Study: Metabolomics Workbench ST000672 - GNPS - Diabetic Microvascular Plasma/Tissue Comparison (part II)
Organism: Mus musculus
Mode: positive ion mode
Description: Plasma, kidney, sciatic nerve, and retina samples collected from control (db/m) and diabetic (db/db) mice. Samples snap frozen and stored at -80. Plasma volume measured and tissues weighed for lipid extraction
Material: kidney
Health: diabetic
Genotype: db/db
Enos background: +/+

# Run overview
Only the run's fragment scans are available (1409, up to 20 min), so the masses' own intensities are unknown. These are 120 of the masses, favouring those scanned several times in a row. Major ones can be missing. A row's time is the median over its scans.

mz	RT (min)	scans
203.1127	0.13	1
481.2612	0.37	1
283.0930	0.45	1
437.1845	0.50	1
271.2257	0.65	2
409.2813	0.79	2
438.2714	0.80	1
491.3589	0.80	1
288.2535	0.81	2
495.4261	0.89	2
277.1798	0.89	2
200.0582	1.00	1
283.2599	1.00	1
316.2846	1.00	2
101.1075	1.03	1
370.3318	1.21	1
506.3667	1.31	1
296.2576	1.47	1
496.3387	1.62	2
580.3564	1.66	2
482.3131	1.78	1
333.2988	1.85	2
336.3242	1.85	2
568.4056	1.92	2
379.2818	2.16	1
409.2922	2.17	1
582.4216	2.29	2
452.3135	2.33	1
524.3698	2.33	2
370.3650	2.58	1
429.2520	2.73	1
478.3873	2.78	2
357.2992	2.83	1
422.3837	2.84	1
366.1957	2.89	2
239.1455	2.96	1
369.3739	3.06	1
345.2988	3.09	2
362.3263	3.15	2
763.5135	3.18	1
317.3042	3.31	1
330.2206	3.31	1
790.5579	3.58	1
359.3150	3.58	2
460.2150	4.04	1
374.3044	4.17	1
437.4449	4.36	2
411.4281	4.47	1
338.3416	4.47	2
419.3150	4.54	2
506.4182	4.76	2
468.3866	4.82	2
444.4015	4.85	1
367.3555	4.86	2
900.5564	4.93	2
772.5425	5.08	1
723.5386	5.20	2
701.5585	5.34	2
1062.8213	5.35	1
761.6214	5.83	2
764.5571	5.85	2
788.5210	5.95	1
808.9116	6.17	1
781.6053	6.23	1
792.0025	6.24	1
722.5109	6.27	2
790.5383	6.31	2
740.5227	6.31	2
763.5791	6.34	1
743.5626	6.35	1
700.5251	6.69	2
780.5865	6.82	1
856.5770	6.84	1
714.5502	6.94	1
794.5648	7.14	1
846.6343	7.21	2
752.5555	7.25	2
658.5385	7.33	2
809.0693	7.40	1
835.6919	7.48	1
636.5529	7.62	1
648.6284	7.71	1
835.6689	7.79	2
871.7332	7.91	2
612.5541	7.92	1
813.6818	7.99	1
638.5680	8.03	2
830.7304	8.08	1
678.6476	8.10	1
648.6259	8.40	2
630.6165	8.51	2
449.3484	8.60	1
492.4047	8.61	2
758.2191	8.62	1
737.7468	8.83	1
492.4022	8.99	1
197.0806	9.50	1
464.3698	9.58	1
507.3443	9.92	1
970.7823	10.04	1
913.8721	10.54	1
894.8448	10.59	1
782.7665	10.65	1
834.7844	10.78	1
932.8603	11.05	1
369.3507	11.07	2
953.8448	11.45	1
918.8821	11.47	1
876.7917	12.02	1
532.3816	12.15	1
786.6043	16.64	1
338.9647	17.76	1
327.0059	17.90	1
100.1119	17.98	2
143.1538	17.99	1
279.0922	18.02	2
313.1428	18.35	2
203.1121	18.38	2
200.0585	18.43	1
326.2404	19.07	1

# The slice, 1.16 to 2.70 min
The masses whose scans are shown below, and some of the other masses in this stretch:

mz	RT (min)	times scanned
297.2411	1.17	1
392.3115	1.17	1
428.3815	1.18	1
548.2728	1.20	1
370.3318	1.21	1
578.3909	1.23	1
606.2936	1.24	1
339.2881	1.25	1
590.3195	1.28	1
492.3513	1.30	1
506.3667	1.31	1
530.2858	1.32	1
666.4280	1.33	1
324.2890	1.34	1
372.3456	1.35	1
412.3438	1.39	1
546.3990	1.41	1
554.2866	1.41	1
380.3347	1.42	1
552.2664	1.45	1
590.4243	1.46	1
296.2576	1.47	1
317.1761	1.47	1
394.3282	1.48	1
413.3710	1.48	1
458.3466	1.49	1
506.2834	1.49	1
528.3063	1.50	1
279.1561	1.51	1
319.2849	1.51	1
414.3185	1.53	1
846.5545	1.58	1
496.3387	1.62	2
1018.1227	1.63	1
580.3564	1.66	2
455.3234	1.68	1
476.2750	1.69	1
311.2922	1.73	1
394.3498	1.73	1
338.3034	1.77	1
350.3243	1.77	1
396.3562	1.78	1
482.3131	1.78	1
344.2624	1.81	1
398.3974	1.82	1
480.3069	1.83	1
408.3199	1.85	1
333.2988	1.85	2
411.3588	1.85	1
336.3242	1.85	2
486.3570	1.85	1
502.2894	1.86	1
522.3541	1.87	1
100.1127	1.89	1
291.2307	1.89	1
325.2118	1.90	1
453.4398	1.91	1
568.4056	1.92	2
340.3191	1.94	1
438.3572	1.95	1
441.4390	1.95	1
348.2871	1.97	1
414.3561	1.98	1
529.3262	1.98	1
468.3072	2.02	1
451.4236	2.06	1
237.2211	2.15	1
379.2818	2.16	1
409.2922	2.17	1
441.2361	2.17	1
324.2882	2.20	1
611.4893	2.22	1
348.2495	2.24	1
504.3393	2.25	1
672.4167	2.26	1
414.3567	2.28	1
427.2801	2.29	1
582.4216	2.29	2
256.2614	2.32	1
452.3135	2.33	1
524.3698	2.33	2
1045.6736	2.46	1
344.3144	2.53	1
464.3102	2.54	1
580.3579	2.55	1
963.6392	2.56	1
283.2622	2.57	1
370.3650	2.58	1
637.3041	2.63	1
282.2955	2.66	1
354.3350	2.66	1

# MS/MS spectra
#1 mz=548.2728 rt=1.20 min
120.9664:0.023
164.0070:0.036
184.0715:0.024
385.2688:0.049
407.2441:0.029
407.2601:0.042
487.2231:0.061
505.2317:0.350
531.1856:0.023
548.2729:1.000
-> Composition C27H44NNaO7P+; not identified further. Class: Glycerophospholipids.
Annotated peaks: 164.0070 C6H5NaO4+•; 407.2601 C23H38NO3P+•; 487.2231 C25H37NaO6P+; 505.2317 C25H39NaO7P+; 548.2729 C27H44NNaO7P+ precursor

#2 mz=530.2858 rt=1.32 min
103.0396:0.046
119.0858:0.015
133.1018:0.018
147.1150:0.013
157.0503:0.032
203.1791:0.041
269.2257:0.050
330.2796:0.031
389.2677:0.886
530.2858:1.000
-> Composition C26H45NO8P+; not identified further. Class: Glycerophospholipids.
Annotated peaks: 103.0396 C4H7O3+; 203.1791 C15H23+; 269.2257 C20H29+; 389.2677 C24H37O4+; 530.2858 C26H45NO8P+ precursor

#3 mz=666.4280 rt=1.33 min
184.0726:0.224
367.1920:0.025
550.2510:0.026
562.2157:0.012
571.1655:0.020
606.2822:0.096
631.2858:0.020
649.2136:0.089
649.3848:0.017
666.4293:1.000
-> Likely the lipid PC 25:1;O2 (C33H64NO10P, [M+H]+).

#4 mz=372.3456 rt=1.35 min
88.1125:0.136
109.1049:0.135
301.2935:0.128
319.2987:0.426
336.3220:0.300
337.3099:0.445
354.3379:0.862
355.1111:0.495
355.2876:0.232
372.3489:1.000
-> Composition C22H46NO3+; not identified further.
Annotated peaks: 88.1125 C5H14N+; 319.2987 C22H39O+; 337.3099 C22H41O2+; 354.3379 C22H44NO2+; 372.3489 C22H46NO3+ precursor

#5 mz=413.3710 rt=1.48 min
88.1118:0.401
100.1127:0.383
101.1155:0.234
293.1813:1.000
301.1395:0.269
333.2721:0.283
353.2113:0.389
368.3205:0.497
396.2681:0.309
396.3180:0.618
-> Small ions: 100.1127 C6H14N+, 88.1118 C5H14N+. No confident formula. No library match.

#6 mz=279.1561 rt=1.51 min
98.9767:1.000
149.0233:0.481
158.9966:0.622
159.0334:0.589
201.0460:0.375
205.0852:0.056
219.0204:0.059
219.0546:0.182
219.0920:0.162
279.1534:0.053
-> Reads as calcium adduct ion (CaC10H27N2O4+).

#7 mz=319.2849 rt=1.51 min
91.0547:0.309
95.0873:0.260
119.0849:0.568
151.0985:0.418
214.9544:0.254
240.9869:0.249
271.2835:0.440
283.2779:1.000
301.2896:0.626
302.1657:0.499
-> Neutral losses: CH4S to 271.2835. Small ions: 119.0849 C9H11+, 91.0547 C7H7+. No confident formula. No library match.

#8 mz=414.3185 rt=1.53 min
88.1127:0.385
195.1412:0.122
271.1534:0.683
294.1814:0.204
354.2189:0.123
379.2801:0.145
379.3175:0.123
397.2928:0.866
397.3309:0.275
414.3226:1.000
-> Ion formula probably C23H44NO5+. A better scan would help confirm this.
Annotated peaks: 271.1534 C14H23O5+; 397.2928 C23H41O5+; 414.3226 C23H44NO5+ precursor

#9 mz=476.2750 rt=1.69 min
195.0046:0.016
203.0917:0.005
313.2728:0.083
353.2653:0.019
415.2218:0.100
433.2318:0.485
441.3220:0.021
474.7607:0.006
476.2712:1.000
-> Tentatively the lipid LPE 16:0 (C21H44NO7P, [M+Na]+).
Annotated peaks: 313.2728 C19H37O3+; 415.2218 C19H37NaO6P+; 433.2318 C19H39NaO7P+; 476.2712 C21H44NNaO7P+ precursor

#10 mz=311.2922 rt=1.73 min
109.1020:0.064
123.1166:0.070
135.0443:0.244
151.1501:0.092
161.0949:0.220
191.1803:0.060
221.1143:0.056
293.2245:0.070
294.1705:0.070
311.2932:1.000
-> Ion formula probably C20H39O2+.

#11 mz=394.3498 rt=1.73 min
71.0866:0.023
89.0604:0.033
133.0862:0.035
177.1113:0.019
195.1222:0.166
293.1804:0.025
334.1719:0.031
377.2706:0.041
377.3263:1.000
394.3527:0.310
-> Ion C21H48NO5+, likely [M+NH4]+ of C21H44O5; structure open. Class: Organooxygen compounds.
Structure candidates for C21H44O5 [M+NH4]+, most likely first: 2-[2-[2-(2-tridecoxyethoxy)ethoxy]ethoxy]ethanol, CCCCCCCCCCCCCOCCOCCOCCOCCO (0.17); 2-[2-[2-[2-(11-methyldodecoxy)ethoxy]ethoxy]ethoxy]ethanol, CC(C)CCCCCCCCCCOCCOCCOCCOCCO (0.03); not listed (0.80)
Annotated peaks: 195.1222 C8H19O5+; 377.3263 C21H45O5+; 394.3527 C21H48NO5+ precursor

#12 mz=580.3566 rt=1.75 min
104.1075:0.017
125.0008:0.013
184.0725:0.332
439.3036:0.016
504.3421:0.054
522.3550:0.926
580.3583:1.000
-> Formula candidates: C28H55NO9P+, score 0.23; C30H50N3O8+, score 0.11. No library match.

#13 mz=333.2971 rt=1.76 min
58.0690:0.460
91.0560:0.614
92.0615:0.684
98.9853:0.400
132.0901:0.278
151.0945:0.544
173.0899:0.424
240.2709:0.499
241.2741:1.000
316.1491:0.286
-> Ion formula probably C19H41O4+. A better scan would help confirm this.

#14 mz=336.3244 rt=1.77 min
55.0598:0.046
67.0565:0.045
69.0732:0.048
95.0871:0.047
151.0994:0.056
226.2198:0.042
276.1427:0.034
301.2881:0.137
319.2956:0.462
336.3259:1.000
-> Ion formula probably C22H42NO+.

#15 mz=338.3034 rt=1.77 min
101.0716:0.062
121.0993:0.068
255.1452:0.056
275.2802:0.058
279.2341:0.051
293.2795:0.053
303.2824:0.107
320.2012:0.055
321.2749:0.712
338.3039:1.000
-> Ion formula probably C21H40NO2+.

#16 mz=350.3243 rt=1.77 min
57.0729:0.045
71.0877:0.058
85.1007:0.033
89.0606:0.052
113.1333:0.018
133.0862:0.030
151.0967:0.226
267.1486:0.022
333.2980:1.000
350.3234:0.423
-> Tentatively 2-[2-(2-tridecoxyethoxy)ethoxy]ethanol, CCCCCCCCCCCCCOCCOCCOCCO or a related isomer (C19H40O4, [M+NH4]+).
Structure candidates for C19H40O4 [M+NH4]+, most likely first: 2-[2-(2-tridecoxyethoxy)ethoxy]ethanol, CCCCCCCCCCCCCOCCOCCOCCO (0.35); 2-[2-[2-(11-methyldodecoxy)ethoxy]ethoxy]ethanol, CC(C)CCCCCCCCCCOCCOCCOCCO (0.05); not listed (0.60)
Annotated peaks: 151.0967 C6H15O4+; 333.2980 C19H41O4+; 350.3234 C19H44NO4+ precursor

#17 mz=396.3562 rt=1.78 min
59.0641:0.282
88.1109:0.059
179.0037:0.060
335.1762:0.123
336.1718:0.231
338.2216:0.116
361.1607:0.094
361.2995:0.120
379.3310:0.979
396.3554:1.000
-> Ion formula probably C23H46N3O2+.
Annotated peaks: 379.3310 C23H43N2O2+; 396.3554 C23H46N3O2+ precursor

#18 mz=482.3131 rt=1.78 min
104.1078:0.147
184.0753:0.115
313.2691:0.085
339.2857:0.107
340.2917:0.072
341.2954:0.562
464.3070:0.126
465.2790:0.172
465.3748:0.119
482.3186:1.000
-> Ion formula probably C23H47NO7P+. The selected precursor is its M+2 isotope peak.

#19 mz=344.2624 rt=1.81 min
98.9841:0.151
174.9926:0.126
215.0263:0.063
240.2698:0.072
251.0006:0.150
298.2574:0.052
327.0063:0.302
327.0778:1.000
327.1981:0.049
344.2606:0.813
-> Ion formula probably C19H38NO2S+. Much of the strong signal is not assigned to this ion.

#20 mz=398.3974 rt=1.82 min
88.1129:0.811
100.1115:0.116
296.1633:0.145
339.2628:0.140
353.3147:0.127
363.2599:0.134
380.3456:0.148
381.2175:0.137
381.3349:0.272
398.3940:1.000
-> Small ions: 100.1115 C6H14N+, 88.1129 C5H14N+. No confident formula. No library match.

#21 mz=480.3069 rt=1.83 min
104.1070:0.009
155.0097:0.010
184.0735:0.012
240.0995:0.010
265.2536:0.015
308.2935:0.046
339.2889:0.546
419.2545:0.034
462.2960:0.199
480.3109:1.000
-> Level 3: LPE 18:1 | C23H46NO7P | [M+H]+.
Annotated peaks: 308.2935 C20H38NO+; 339.2889 C21H39O3+; 419.2545 C21H40O6P+; 462.2960 C23H45NO6P+; 480.3109 C23H47NO7P+ precursor

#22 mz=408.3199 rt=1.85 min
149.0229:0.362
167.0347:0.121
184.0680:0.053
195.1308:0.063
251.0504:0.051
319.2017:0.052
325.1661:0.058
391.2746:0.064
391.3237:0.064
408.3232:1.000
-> Ion formula probably C21H47NO4P+. A better scan would help confirm this.

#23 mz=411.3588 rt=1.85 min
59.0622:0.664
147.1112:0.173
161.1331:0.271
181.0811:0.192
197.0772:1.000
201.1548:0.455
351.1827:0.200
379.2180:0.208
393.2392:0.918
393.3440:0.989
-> Small ions: 161.1331 C12H17+. No confident formula. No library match.

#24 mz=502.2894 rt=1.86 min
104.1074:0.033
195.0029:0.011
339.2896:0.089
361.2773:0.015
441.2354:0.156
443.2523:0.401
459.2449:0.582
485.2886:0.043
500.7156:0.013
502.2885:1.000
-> Elutes with scan 21, and the two masses fit one molecule, C23H46NO7P, as [M+H]+ there and [M+Na]+ here. That would make the ion C23H46NNaO7P+.
Annotated peaks: 104.1074 C5H14NO+; 339.2896 C21H39O3+; 441.2354 C21H39NaO6P+; 443.2523 C21H41NaO6P+; 502.2885 C23H46NNaO7P+ precursor

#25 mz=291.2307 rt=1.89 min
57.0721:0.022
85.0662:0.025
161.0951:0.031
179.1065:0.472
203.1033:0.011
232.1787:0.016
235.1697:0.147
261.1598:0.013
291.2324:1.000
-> Ion C19H31O2+, likely [M+H]+ of C19H30O2; structure open.
Structure candidates for C19H30O2 [M+H]+, most likely first: 1-(3,5-ditert-butyl-4-hydroxyphenyl)pentan-1-one, CCCCC(=O)c1cc(C(C)(C)C)c(O)c(C(C)(C)C)c1 (0.10); not listed (0.90)
Annotated peaks: 161.0951 C11H13O+; 179.1065 C11H15O2+; 235.1697 C15H23O2+; 291.2324 C19H31O2+ precursor

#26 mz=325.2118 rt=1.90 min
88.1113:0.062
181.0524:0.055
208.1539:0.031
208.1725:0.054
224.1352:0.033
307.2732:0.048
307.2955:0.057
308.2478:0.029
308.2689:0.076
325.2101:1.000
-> Small ions: 88.1113 C5H14N+. No confident formula. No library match.

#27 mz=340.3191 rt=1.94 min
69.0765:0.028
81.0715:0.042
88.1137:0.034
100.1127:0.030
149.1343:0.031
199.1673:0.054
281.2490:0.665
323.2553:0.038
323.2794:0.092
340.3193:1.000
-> Ion formula probably C21H42NO2+. A better scan would help confirm this.
Annotated peaks: 100.1127 C6H14N+; 281.2490 C18H33O2+; 340.3193 C21H42NO2+ precursor

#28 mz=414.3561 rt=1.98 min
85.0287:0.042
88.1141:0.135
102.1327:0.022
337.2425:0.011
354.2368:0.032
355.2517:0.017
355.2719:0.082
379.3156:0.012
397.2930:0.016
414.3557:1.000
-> Ion formula probably C24H48NO4+. A better scan would help confirm this.

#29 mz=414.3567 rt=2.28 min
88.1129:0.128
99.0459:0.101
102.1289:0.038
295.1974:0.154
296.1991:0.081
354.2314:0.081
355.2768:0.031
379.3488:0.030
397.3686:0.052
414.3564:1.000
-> Ion formula probably C24H48NO4+.

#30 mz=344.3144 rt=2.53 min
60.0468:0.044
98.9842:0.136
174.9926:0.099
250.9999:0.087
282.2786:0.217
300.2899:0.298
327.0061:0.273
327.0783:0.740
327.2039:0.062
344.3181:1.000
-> Ion formula probably C20H42NO3+.

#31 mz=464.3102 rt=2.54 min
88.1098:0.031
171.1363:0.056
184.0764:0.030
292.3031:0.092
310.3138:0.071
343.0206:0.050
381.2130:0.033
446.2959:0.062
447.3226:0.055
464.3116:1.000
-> Ion formula probably C23H47NO6P+. A better scan would help confirm this.

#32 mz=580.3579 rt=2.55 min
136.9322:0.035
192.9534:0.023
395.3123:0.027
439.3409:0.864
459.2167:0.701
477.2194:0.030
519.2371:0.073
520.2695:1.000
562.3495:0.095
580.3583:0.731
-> Composition C28H55NO9P+; not identified further.

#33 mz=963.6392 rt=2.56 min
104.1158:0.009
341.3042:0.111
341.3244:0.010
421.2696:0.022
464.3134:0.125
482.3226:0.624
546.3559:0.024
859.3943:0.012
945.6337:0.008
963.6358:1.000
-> Composition C46H97N2O14P2+; not identified further. Class: Glycerophospholipids.
Annotated peaks: 341.3042 C21H41O3+; 482.3226 C23H49NO7P+; 963.6358 C46H97N2O14P2+ precursor

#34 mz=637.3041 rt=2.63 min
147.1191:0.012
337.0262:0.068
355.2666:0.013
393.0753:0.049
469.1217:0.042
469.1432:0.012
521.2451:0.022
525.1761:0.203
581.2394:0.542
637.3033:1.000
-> Ion formula probably C33H51O8P2+. Another ion of the same compound would help confirm this.
Annotated peaks: 581.2394 C29H43O8P2+; 637.3033 C33H51O8P2+ precursor

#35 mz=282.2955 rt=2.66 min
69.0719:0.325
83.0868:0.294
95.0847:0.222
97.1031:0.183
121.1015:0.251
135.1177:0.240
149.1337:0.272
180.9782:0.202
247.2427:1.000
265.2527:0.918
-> No confident formula. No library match.

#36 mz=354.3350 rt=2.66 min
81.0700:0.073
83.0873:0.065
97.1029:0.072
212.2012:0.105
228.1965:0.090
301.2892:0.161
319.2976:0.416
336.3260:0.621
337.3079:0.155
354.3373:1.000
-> Composition C22H44NO2+; not identified further.
Annotated peaks: 81.0700 C6H9+; 212.2012 C13H26NO+; 228.1965 C13H26NO2+; 301.2892 C22H37+; 319.2976 C22H39O+; 336.3260 C22H42NO+; 337.3079 C22H41O2+; 354.3373 C22H44NO2+ precursor

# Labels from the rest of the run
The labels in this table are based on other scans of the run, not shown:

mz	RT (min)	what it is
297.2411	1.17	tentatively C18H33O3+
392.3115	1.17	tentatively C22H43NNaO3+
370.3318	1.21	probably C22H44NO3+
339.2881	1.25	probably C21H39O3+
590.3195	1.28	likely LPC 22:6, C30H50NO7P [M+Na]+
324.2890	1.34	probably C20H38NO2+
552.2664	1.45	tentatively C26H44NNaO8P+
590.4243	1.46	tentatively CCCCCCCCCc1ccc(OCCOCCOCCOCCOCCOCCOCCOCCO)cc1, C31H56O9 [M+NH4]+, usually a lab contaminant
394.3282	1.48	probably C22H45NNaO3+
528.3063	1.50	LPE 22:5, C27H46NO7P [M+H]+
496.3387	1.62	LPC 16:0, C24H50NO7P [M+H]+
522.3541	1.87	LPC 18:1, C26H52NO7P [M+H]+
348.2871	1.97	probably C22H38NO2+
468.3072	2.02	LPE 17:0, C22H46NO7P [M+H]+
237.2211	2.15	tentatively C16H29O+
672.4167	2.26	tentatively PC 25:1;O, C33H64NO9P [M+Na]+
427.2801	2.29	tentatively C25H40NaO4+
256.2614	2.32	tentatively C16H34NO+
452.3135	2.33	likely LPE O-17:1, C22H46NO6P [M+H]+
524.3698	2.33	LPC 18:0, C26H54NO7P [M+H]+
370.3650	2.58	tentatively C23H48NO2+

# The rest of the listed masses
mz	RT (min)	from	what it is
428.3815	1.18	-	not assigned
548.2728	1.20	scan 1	C27H44NNaO7P+
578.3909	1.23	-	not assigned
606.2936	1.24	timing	probably [M+K]+ of the molecule that gives 590.3195 (likely LPC 22:6)
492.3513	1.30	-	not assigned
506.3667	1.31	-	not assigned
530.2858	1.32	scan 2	C26H45NO8P+
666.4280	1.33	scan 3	likely PC 25:1;O2, C33H64NO10P [M+H]+
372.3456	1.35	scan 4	C22H46NO3+
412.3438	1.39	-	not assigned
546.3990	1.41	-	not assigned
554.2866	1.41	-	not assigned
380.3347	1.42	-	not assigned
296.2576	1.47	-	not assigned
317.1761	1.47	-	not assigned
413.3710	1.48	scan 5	not assigned
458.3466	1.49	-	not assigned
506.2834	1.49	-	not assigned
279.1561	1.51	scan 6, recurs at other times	probably a calcium adduct ion (perhaps background, or a peak's tail)
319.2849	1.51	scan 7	not assigned
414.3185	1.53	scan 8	tentatively C23H44NO5+
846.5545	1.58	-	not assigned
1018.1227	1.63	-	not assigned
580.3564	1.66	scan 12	not assigned
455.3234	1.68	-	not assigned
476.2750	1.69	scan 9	tentatively LPE 16:0, C21H44NO7P [M+Na]+
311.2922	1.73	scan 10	tentatively C20H39O2+
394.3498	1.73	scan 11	probably C21H44O5 [M+NH4]+
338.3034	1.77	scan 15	tentatively C21H40NO2+
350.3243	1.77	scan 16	tentatively 2-[2-(2-tridecoxyethoxy)ethoxy]ethanol or an isomer, C19H40O4 [M+NH4]+, usually a lab contaminant
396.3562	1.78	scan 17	tentatively C23H46N3O2+
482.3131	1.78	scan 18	perhaps an isotope peak of C23H47NO7P+
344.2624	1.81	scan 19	tentatively C19H38NO2S+ (the spectrum may be mixed)
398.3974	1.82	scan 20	not assigned
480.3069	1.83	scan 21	LPE 18:1, C23H46NO7P [M+H]+
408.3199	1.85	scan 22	tentatively C21H47NO4P+
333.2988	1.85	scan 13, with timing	probably [M+H]+ of the molecule that gives 350.3243 (tentatively 2-[2-(2-tridecoxyethoxy)ethoxy]ethanol or an isomer), usually a lab contaminant
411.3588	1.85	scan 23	not assigned
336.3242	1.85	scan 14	tentatively C22H42NO+
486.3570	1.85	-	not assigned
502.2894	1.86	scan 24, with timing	probably [M+Na]+ of the molecule that gives 480.3069 (LPE 18:1)
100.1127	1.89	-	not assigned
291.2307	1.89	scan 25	probably C19H30O2 [M+H]+
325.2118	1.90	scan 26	not assigned
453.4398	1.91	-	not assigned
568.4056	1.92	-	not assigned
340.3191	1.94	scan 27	tentatively C21H42NO2+
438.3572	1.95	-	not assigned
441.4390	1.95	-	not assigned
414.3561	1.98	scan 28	tentatively C24H48NO4+
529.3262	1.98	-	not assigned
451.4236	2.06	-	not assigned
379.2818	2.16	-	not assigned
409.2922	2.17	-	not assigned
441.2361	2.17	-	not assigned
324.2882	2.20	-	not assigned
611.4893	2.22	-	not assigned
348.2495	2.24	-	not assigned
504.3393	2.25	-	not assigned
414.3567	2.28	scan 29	tentatively C24H48NO4+
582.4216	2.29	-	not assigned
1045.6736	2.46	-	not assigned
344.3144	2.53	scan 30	tentatively C20H42NO3+
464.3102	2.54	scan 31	tentatively C23H47NO6P+
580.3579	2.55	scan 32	probably C28H55NO9P+
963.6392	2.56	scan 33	C46H97N2O14P2+
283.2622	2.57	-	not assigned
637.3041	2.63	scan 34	tentatively C33H51O8P2+
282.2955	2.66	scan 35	not assigned
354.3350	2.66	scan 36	C22H44NO2+

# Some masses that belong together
- At 1.28 min, 2 masses probably come from one molecule, likely LPC 22:6 (C30H50NO7P): 590.3195 [M+Na]+ and 606.2936 [M+K]+.
- At 1.77 min, 2 masses probably come from one molecule, tentatively 2-[2-(2-tridecoxyethoxy)ethoxy]ethanol or an isomer (C19H40O4), usually a lab contaminant: 350.3243 [M+NH4]+ and 333.2988 [M+H]+.
- At 1.83 min, 2 masses probably come from one molecule, LPE 18:1 (C23H46NO7P): 480.3069 [M+H]+ and 502.2894 [M+Na]+.